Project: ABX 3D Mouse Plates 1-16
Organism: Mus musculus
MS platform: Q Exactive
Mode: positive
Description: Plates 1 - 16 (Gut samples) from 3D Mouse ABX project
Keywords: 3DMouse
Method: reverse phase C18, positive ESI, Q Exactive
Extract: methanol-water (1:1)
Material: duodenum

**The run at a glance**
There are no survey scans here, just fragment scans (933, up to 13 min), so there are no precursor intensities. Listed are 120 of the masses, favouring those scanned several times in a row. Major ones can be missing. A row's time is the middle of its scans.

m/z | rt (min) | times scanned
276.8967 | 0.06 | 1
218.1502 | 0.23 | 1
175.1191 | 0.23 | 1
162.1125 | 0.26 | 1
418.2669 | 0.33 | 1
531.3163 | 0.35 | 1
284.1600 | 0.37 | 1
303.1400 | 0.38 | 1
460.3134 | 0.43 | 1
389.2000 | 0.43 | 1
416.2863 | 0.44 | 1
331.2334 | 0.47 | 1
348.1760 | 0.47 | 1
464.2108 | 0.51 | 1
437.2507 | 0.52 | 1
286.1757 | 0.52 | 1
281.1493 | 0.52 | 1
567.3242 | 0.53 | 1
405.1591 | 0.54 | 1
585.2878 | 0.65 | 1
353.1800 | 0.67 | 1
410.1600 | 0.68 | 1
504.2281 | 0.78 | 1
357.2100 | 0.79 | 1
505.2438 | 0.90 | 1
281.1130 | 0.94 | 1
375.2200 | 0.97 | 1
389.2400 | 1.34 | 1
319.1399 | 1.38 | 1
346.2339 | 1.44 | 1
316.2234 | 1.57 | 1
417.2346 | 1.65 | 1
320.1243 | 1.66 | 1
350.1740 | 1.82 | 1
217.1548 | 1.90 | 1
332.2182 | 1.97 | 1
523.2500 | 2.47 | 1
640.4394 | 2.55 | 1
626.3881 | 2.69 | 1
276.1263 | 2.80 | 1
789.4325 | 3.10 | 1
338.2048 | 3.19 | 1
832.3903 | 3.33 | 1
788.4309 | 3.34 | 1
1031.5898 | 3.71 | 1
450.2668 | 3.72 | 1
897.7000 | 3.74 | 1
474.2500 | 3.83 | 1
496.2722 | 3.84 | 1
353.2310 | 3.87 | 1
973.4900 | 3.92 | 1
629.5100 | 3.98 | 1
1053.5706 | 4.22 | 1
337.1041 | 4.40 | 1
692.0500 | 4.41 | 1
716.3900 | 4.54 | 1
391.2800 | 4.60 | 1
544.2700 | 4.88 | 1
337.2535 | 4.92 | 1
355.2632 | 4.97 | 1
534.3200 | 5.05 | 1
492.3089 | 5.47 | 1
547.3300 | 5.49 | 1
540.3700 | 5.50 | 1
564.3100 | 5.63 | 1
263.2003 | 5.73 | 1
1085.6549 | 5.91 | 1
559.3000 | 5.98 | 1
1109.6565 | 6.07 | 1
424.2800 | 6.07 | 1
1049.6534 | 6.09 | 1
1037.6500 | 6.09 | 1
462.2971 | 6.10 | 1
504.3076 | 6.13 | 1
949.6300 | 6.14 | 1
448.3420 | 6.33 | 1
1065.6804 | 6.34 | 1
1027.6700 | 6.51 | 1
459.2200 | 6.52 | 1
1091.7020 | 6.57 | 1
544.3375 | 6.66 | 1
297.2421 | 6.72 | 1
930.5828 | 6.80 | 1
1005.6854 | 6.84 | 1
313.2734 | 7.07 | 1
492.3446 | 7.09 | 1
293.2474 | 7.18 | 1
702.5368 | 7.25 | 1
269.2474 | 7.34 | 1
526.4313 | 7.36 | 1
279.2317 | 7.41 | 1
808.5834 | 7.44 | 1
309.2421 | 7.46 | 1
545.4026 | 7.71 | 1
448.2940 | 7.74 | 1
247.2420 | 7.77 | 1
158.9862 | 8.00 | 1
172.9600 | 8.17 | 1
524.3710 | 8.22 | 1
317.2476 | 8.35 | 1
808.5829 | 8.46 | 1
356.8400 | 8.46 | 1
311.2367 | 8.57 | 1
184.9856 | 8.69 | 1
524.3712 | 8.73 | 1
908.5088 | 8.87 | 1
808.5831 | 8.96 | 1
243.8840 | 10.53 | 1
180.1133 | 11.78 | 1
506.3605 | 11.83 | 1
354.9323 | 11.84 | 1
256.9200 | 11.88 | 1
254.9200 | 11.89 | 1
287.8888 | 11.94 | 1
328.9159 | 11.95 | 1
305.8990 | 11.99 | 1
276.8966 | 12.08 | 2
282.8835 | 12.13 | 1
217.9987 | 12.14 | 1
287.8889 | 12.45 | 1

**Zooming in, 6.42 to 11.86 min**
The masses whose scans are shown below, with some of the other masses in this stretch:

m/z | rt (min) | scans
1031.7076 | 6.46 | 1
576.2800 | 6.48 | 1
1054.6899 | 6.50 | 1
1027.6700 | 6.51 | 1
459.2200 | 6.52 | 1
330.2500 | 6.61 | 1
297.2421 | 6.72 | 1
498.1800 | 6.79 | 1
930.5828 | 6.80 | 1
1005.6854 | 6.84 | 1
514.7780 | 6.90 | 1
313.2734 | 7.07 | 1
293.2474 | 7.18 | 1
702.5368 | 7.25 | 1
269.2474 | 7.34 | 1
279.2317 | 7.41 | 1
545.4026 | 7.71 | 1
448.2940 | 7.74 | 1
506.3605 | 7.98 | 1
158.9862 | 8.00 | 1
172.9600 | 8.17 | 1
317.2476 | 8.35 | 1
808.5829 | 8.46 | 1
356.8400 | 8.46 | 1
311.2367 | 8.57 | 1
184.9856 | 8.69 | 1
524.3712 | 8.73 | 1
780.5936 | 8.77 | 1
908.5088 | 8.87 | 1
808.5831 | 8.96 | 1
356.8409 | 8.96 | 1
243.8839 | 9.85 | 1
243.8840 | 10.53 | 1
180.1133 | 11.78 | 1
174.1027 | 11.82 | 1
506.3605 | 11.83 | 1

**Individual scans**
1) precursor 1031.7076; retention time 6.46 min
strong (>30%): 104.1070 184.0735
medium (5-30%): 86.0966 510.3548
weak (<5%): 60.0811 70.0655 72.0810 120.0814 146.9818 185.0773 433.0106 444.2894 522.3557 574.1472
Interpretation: Small ions: 104.1070 C5H14NO+, 86.0966 C5H12N+. Commonly read as 104.1070 (choline), though other structures fit. No formula scored well. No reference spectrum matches.

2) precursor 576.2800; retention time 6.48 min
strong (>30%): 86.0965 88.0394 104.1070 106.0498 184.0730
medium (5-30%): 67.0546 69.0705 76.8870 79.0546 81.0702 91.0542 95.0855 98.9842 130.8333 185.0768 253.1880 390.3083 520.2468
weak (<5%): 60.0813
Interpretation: Small ions: 106.0498 C3H8NO3+, 104.1070 C5H14NO+, 95.0855 C7H11+, 91.0542 C7H7+, 88.0394 C3H6NO2+, 86.0965 C5H12N+, 81.0702 C6H9+, 79.0546 C6H7+, 69.0705 C5H9+, 67.0546 C5H7+. Commonly read as 104.1070 (choline), though other structures fit. No formula scored well. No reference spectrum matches.

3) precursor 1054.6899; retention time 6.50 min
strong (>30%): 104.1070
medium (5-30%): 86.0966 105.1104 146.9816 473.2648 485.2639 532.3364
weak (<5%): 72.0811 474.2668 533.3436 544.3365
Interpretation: Small ions: 104.1070 C5H14NO+, 86.0966 C5H12N+. Commonly read as 104.1070 (choline), though other structures fit. No formula scored well. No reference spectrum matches.

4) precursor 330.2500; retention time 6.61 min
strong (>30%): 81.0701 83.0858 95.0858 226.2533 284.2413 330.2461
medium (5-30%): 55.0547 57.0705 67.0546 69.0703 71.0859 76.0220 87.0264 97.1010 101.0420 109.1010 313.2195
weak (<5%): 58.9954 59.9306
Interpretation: Small ions: 109.1010 C8H13+, 97.1010 C7H13+, 95.0858 C7H11+, 83.0858 C6H11+, 81.0701 C6H9+, 71.0859 C5H11+, 69.0703 C5H9+, 67.0546 C5H7+, 57.0705 C4H9+, 55.0547 C4H7+. No formula scored well. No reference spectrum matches.

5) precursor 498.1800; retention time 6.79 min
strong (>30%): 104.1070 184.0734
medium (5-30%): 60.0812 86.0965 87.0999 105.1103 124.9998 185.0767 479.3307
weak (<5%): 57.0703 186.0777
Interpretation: Small ions: 104.1070 C5H14NO+, 86.0965 C5H12N+, 60.0812 C3H10N+. Commonly read as 104.1070 (choline), though other structures fit. No formula scored well. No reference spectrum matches.

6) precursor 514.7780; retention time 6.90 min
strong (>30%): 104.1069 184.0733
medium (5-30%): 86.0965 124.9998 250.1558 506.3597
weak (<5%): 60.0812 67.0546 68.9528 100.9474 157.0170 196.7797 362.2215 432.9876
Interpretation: Small ions: 104.1069 C5H14NO+, 86.0965 C5H12N+. Commonly read as 104.1069 (choline), though other structures fit. No formula scored well. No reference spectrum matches.

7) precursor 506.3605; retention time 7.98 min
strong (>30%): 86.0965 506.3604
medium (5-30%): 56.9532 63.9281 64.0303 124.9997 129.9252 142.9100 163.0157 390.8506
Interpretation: C26H53NO6P+; most likely C26H52NO6P as [M+H]+. No structure assigned. (p = 0.70).
Peak assignments:
  506.3604 = precursor
  163.0157 = C5H8O4P+
  124.9997 = C2H6O4P+
  86.0965 = C5H12N+

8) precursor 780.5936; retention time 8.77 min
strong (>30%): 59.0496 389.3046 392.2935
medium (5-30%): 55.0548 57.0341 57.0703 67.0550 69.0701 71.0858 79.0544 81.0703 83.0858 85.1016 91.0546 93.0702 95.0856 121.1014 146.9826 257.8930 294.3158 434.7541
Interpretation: Tentative composition C45H83NO7P+. A better scan would help confirm this. (p = 0.60).
Peak assignments:
  389.3046 = C25H41O3+
  294.3158 = C20H40N+
  121.1014 = C9H13+
  95.0856 = C7H11+
  93.0702 = C7H9+
  91.0546 = C7H7+
  85.1016 = C6H13+
  83.0858 = C6H11+
  81.0703 = C6H9+
  79.0544 = C6H7+
  71.0858 = C5H11+
  69.0701 = C5H9+
  67.0550 = C5H7+
  59.0496 = C3H7O+
  57.0703 = C4H9+
  57.0341 = C3H5O+
  55.0548 = C4H7+

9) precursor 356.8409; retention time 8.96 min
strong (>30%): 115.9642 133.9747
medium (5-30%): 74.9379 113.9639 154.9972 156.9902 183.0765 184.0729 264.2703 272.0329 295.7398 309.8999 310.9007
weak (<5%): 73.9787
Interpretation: Reads as inorganic or metal-containing ion. (p = 0.80)

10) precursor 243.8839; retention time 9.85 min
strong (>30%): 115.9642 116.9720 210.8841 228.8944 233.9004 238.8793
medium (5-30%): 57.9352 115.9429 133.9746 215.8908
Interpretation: Reads as inorganic or metal-containing ion. (p = 0.80)

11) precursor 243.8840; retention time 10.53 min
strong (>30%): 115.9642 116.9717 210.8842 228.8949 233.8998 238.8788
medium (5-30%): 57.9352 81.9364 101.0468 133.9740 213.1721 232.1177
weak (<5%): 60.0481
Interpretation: Reads as inorganic or metal-containing ion. (p = 0.80)

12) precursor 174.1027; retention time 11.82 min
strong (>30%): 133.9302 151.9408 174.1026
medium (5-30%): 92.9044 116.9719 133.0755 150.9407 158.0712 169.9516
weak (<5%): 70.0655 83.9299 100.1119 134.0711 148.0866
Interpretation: Tentative composition C10H12N3+. This spectrum alone may not be enough to confirm it. Much of the strong signal is not assigned to this ion.

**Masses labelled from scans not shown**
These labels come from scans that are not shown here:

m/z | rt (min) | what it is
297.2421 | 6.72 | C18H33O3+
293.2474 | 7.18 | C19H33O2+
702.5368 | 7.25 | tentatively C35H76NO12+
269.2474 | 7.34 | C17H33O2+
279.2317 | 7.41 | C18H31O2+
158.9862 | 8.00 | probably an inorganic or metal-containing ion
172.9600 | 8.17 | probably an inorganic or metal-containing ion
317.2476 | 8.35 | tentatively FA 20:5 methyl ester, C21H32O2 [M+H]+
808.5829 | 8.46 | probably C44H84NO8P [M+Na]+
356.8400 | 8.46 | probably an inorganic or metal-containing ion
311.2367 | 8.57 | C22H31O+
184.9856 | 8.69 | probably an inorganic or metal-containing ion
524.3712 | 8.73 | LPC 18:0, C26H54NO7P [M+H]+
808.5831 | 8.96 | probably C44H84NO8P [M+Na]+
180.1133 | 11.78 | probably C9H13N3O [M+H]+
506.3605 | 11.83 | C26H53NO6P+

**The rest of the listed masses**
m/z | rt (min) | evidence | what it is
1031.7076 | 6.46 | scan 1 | not assigned
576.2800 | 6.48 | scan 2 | not assigned
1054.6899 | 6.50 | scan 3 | not assigned
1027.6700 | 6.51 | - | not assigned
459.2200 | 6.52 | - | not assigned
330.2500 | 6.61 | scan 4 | not assigned
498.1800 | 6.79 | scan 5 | not assigned
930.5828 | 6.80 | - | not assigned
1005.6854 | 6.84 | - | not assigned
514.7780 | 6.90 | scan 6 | not assigned
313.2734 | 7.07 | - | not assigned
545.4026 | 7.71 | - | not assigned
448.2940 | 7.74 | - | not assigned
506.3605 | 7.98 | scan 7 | probably C26H52NO6P [M+H]+
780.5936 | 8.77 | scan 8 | tentatively C45H83NO7P+
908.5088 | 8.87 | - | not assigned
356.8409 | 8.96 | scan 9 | probably an inorganic or metal-containing ion
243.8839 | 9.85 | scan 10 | probably an inorganic or metal-containing ion
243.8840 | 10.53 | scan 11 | probably an inorganic or metal-containing ion
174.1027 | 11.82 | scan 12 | tentatively C10H12N3+ (the spectrum may be mixed)